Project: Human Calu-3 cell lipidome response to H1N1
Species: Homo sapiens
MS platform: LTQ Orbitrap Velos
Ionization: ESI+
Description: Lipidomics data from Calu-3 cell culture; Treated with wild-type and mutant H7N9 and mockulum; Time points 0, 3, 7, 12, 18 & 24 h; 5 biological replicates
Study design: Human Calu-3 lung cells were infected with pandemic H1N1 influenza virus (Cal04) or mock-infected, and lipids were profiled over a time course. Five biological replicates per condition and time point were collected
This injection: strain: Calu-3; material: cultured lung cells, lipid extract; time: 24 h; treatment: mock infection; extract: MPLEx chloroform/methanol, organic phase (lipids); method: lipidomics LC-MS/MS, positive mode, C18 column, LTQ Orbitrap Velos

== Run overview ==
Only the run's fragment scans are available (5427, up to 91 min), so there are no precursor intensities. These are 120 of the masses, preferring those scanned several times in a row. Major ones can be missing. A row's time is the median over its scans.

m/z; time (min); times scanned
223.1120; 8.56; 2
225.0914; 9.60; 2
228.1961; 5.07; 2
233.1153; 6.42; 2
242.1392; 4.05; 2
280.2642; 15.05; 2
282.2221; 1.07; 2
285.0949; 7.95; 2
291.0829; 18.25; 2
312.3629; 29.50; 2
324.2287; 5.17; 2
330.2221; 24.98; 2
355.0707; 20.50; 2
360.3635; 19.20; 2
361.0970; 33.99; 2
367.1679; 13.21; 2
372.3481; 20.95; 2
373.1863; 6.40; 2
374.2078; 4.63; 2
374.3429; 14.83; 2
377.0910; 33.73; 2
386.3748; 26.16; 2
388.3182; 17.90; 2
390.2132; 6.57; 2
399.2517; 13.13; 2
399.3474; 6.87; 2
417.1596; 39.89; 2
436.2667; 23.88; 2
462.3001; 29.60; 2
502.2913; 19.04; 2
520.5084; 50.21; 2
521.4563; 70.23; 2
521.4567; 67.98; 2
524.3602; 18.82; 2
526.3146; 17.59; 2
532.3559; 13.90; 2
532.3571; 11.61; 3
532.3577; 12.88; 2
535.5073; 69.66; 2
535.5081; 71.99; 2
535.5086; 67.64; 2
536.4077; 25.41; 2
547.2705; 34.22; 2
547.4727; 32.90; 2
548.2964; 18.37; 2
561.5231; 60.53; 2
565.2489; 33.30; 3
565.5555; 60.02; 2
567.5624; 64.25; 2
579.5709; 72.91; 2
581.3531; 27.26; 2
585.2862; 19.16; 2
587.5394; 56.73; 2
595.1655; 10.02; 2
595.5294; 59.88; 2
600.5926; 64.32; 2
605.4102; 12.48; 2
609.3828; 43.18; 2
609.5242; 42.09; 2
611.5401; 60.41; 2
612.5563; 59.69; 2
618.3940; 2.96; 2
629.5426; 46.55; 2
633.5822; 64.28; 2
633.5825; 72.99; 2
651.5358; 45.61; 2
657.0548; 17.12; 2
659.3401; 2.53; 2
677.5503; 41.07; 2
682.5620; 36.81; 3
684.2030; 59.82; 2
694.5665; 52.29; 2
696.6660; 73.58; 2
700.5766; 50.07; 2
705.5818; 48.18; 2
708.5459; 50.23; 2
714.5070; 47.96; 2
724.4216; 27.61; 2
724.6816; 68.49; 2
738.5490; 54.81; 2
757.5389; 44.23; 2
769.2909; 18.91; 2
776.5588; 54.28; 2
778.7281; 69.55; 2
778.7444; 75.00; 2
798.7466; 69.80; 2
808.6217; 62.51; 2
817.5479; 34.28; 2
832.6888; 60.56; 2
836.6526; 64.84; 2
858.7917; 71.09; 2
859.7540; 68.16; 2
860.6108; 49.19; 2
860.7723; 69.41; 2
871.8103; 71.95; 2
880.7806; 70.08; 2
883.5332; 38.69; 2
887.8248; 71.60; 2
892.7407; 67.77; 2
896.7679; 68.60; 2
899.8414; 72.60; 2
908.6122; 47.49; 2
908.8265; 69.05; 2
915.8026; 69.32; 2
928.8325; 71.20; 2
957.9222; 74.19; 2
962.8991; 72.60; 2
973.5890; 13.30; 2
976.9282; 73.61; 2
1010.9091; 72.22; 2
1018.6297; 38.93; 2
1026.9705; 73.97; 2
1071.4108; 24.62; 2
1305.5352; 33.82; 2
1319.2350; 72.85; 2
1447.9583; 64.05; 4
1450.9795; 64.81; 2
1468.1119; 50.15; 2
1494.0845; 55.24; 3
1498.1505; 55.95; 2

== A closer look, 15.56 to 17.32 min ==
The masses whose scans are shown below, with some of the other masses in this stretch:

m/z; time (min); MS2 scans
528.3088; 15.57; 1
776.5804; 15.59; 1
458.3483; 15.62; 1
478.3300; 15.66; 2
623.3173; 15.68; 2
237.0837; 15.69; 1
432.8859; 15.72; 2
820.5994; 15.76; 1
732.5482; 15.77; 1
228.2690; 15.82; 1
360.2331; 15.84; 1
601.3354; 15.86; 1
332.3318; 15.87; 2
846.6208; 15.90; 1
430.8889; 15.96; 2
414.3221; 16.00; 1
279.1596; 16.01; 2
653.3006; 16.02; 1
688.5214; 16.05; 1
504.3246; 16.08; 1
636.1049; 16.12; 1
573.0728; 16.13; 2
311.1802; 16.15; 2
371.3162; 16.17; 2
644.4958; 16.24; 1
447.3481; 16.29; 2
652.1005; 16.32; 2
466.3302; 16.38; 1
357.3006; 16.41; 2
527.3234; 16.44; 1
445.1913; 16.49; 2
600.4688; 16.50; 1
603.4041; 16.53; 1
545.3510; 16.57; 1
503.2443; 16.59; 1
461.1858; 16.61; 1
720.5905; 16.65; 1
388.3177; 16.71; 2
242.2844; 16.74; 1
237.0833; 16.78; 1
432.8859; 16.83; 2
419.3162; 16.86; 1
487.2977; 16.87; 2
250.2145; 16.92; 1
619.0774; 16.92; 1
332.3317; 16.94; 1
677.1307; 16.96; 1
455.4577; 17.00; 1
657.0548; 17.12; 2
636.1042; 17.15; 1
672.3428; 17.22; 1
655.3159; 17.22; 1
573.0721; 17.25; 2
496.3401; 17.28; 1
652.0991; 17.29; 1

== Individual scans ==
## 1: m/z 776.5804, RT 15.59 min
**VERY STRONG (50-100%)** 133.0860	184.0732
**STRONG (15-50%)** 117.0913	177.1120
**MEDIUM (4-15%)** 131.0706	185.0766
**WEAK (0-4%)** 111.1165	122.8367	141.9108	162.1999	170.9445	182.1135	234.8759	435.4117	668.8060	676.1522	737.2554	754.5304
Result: Tentative composition C42H83NO9P+. This scan alone may not settle the call.
Peaks:
  m/z 117.0913 C6H13O2+
  m/z 131.0706 C6H11O3+
  m/z 184.0732 C5H15NO4P+

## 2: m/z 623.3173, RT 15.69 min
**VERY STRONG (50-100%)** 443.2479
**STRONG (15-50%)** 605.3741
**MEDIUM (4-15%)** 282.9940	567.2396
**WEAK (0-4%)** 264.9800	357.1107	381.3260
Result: The ion is C27H53NaO12P+. This scan alone may not settle the call.

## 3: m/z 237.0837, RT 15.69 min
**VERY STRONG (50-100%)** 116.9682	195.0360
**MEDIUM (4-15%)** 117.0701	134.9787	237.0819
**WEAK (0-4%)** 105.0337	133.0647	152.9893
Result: Likely inorganic or metal-containing ion.

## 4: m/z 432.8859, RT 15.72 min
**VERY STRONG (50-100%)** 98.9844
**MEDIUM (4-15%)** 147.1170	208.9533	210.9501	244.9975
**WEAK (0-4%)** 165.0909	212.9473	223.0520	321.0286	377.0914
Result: Likely inorganic or metal-containing ion.

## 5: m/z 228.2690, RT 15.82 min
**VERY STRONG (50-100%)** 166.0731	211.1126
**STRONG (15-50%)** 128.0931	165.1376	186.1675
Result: The ion is C15H34N+. Some main peaks are unassigned, so the spectrum may be mixed.

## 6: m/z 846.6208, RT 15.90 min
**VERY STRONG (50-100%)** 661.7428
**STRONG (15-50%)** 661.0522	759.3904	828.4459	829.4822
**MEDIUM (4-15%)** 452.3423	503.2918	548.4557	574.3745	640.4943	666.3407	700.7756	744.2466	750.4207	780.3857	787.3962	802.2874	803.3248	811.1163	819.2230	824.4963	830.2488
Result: Tentative composition C46H89NO10P+. This scan alone may not settle the call. Some main peaks are unassigned, so the spectrum may be mixed.

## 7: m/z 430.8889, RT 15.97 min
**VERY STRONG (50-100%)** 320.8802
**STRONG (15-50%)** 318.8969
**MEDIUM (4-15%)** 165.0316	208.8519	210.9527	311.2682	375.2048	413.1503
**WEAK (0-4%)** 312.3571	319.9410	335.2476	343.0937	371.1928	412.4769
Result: Likely inorganic or metal-containing ion. This scan alone may not settle the call.

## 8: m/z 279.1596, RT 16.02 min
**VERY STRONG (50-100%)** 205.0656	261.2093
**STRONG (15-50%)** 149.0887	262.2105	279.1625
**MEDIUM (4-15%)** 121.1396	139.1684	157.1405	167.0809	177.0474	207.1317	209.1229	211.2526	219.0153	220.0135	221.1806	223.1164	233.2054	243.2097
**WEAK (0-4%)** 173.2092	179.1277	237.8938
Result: The ion is C16H23O4+. This scan alone may not settle the call. Some main peaks are unassigned, so the spectrum may be mixed.

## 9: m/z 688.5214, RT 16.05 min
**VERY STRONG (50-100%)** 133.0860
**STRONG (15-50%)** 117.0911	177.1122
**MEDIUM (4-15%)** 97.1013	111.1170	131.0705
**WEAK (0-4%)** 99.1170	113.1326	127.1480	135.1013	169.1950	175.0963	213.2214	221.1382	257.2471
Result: [M+NH4]+ of C34H70O12; a weak lead is CCCCCCCCCCCCOCCOCCOCCOCCOCCOCCOCCOCCOCCOCCOCCO or something close to it. Class: Organooxygen compounds.
Peaks:
  m/z 97.1013 C7H13+
  m/z 111.1170 C8H15+
  m/z 117.0911 C6H13O2+
  m/z 131.0705 C6H11O3+
  m/z 133.0860 C6H13O3+
  m/z 177.1122 C8H17O4+

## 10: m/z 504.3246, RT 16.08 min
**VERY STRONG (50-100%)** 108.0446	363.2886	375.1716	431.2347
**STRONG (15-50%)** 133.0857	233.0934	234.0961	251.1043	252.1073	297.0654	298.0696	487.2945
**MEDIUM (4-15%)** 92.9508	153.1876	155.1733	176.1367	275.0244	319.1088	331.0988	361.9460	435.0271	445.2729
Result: Tentative composition C29H47NO4P+. This scan alone may not settle the call.
Peaks:
  m/z 233.0934 C10H18O4P+
  m/z 319.1088 C17H20O4P+
  m/z 375.1716 C21H28O4P+
  m/z 431.2347 C25H36O4P+ loss of C4H11N
  m/z 445.2729 C26H40NO3P+•

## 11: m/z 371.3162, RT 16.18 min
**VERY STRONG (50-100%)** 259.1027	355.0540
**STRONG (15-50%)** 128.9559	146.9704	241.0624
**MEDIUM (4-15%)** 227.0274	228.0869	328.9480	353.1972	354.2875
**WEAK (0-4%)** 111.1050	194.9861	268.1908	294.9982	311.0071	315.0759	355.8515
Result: The ion is C22H43O4+. This scan alone may not settle the call. Some main peaks are unassigned, so the spectrum may be mixed.

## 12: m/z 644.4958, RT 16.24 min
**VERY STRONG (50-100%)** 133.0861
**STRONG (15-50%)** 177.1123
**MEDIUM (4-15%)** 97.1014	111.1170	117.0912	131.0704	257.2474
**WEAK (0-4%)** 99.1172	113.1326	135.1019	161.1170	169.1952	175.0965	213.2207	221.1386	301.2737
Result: [M+NH4]+ of C32H66O11; a weak lead is CCCCCCCCCCCCOCCOCCOCCOCCOCCOCCOCCOCCOCCOCCO or something close to it. Class: Organooxygen compounds.
Peaks:
  m/z 97.1014 C7H13+
  m/z 111.1170 C8H15+
  m/z 117.0912 C6H13O2+
  m/z 131.0704 C6H11O3+
  m/z 133.0861 C6H13O3+
  m/z 177.1123 C8H17O4+
  m/z 257.2474 C16H33O2+

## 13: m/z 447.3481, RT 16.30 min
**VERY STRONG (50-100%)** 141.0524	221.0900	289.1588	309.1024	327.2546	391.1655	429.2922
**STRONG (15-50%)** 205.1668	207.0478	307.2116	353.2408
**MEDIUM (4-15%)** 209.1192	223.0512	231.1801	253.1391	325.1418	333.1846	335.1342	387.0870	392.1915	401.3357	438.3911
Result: Tentative composition C28H47O4+. This scan alone may not settle the call. Some main peaks are unassigned, so the spectrum may be mixed.

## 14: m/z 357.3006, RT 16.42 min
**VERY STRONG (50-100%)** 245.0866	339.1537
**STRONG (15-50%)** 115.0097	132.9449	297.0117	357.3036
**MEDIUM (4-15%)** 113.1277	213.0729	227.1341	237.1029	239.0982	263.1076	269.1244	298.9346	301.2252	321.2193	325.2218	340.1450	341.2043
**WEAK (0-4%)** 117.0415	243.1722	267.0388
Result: The ion is C21H41O4+. This scan alone may not settle the call. Some main peaks are unassigned, so the spectrum may be mixed.

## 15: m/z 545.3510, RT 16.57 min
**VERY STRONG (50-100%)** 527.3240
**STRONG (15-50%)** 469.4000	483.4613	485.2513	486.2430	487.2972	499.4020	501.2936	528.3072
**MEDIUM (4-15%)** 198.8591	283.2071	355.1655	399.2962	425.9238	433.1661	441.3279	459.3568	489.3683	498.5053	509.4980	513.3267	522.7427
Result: Tentative composition C31H50N2O4P+. Another ion of the same compound would help confirm this.

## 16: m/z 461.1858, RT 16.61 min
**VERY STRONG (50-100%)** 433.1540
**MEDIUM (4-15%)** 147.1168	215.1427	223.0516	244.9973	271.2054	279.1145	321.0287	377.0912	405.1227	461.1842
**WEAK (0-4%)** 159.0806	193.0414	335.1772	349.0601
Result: Tentative composition C21H35O7P2+. Another ion of the same compound would help confirm this.
Peaks:
  m/z 147.1168 C11H15+
  m/z 215.1427 C15H19O+
  m/z 223.0516 C11H12O3P+
  m/z 244.9973 C5H11O7P2+
  m/z 271.2054 C19H27O+
  m/z 279.1145 C15H20O3P+
  m/z 321.0287 C11H15O7P2+
  m/z 377.0912 C15H23O7P2+ loss of C6H12
  m/z 405.1227 C17H27O7P2+ loss of C4H8
  m/z 433.1540 C19H31O7P2+ loss of C2H4
  m/z 461.1842 C21H35O7P2+ (precursor)

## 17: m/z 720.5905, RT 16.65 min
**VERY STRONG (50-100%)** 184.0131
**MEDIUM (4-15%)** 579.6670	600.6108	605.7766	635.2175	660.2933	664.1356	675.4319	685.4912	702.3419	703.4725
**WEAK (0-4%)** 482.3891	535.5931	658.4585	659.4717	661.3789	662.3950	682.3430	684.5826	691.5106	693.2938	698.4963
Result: Tentative composition C40H83NO7P+.

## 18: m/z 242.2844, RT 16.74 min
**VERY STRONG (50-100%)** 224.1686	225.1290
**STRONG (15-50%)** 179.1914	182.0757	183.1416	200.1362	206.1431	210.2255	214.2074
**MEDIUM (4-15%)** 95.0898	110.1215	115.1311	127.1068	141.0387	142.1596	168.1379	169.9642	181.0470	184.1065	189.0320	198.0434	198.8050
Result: Tentative composition C16H36N+.

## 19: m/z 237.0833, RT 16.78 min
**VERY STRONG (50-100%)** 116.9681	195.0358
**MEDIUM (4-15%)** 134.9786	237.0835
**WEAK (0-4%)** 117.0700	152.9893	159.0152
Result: Likely inorganic or metal-containing ion.

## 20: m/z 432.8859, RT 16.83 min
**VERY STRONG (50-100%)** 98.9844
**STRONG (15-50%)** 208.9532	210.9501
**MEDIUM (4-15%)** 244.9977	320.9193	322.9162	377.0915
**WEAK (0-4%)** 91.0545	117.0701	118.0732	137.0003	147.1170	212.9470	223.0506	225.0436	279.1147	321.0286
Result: Likely inorganic or metal-containing ion.

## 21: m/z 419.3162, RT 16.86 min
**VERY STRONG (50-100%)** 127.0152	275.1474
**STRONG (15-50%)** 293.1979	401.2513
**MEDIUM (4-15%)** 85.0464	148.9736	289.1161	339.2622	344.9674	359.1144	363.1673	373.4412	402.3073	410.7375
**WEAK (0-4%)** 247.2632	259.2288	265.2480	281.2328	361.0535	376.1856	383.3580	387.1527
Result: Tentative composition C26H43O4+. This scan alone may not settle the call. Some main peaks are unassigned, so the spectrum may be mixed.

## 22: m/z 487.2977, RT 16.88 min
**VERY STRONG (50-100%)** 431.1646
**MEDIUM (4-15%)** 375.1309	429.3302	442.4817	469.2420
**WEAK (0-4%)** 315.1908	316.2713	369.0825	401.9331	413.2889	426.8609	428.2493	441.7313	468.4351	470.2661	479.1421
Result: The ion is C29H44O4P+. This scan alone may not settle the call. Some main peaks are unassigned, so the spectrum may be mixed.

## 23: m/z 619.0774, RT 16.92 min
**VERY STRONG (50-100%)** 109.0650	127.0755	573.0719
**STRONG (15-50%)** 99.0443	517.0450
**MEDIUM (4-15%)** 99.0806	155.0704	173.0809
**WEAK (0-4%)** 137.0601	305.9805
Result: Losses from the precursor: CH2O2 to 573.0719. Ranked ion formulas (unconfirmed): C23H23O20+, score 0.79; C18H23N2O22+, score 0.11. The first would be C23H22O20 as [M+H]+. Under C23H23O20+: peaks explained: 573.0719 C22H21O18+, 517.0450 C19H17O17+, 173.0809 C8H13O4+, 155.0704 C8H11O3+, 127.0755 C7H11O2+, 109.0650 C7H9O+, 99.0806 C6H11O+, 99.0443 C5H7O2+. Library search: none.

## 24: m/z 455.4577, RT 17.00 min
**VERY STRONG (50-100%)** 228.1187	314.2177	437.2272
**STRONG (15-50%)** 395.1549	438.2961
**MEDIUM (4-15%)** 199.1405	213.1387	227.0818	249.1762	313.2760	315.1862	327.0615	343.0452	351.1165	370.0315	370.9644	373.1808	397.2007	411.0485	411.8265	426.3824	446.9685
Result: Tentative composition C28H59N2O2+. This scan alone may not settle the call. Some main peaks are unassigned, so the spectrum may be mixed.

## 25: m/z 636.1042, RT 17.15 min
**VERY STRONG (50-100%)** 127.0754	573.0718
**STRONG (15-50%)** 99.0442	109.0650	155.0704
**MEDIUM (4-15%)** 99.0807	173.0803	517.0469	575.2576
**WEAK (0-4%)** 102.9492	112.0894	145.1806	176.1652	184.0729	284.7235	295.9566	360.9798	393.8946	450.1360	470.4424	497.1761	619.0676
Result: Fragments with one fitting formula: 109.0650 C7H9O+, 99.0807 C6H11O+, 99.0442 C5H7O2+. No confident formula. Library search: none.

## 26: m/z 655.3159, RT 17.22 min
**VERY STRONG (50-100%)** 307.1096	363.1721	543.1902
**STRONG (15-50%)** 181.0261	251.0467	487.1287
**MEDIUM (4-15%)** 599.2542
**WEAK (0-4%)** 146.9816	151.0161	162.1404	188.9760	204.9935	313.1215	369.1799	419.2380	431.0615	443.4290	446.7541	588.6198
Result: Losses from the precursor: C4H8 to 599.2542. Ranked ion formulas (unconfirmed): C40H44N2NaO5+, score 0.55. The first would be C40H44N2O5 as [M+Na]+. Under C40H44N2NaO5+: fragment formulas: 599.2542 C36H36N2NaO5+, 543.1902 C32H28N2NaO5+, 487.1287 C28H20N2NaO5+, 181.0261 C10H6NaO2+. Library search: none.

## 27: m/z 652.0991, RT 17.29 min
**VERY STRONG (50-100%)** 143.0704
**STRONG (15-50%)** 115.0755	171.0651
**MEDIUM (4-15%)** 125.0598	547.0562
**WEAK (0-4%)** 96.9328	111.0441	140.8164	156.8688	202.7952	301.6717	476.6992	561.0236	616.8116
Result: Ranked ion formulas (unconfirmed): C23H26NO21+, score 0.65. Under C23H26NO21+: assigned product ions: 547.0562 C20H19O18+, 171.0651 C8H11O4+, 143.0704 C7H11O3+, 125.0598 C7H9O2+, 115.0755 C6H11O2+. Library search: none.

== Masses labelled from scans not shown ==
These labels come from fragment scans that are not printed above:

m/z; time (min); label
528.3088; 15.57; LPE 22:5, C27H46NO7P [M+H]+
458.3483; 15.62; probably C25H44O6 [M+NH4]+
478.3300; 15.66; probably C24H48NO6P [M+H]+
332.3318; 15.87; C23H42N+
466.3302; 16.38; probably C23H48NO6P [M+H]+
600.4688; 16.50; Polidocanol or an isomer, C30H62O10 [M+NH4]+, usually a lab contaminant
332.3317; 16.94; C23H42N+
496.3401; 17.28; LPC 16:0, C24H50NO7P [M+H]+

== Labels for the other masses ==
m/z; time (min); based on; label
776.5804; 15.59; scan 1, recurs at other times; tentatively C42H83NO9P+ (perhaps background, or a peak's tail)
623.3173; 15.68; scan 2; probably C27H53NaO12P+
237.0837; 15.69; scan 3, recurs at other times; probably an inorganic or metal-containing ion (perhaps background, or a peak's tail)
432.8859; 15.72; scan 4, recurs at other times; probably an inorganic or metal-containing ion (perhaps background, or a peak's tail)
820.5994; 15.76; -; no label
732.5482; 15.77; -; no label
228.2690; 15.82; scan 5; probably C15H34N+ (the spectrum may be mixed)
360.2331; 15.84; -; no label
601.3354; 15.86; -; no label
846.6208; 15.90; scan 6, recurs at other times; tentatively C46H89NO10P+ (the spectrum may be mixed) (perhaps background, or a peak's tail)
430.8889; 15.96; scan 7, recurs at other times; probably an inorganic or metal-containing ion (perhaps background, or a peak's tail)
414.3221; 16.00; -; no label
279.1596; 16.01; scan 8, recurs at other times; probably C16H23O4+ (the spectrum may be mixed) (perhaps background, or a peak's tail)
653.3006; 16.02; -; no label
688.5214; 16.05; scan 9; tentatively CCCCCCCCCCCCOCCOCCOCCOCCOCCOCCOCCOCCOCCOCCOCCO or an isomer, C34H70O12 [M+NH4]+, usually a lab contaminant
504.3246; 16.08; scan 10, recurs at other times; tentatively C29H47NO4P+ (perhaps background, or a peak's tail)
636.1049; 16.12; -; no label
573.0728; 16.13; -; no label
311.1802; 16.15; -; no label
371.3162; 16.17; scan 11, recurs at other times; probably C22H43O4+ (the spectrum may be mixed) (perhaps background, or a peak's tail)
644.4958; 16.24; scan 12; tentatively CCCCCCCCCCCCOCCOCCOCCOCCOCCOCCOCCOCCOCCOCCO or an isomer, C32H66O11 [M+NH4]+, usually a lab contaminant
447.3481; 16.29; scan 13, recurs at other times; tentatively C28H47O4+ (the spectrum may be mixed) (perhaps background, or a peak's tail)
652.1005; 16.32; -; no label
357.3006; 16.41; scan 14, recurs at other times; probably C21H41O4+ (the spectrum may be mixed) (perhaps background, or a peak's tail)
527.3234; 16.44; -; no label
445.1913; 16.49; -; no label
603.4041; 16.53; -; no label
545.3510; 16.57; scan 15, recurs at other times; tentatively C31H50N2O4P+ (perhaps background, or a peak's tail)
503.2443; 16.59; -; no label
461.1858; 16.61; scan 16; tentatively C21H35O7P2+
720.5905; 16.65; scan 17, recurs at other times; tentatively C40H83NO7P+ (perhaps background, or a peak's tail)
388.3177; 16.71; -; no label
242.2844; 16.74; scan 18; tentatively C16H36N+
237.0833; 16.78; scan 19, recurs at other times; probably an inorganic or metal-containing ion (perhaps background, or a peak's tail)
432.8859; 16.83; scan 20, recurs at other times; probably an inorganic or metal-containing ion (perhaps background, or a peak's tail)
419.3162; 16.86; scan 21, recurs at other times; tentatively C26H43O4+ (the spectrum may be mixed) (perhaps background, or a peak's tail)
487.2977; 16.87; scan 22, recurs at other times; probably C29H44O4P+ (the spectrum may be mixed) (perhaps background, or a peak's tail)
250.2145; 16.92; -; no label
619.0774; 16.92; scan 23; no label
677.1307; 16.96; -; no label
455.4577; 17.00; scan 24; tentatively C28H59N2O2+ (the spectrum may be mixed)
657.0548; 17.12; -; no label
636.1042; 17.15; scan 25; no label
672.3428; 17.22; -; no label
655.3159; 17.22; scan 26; no label
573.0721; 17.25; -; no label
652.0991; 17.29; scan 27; no label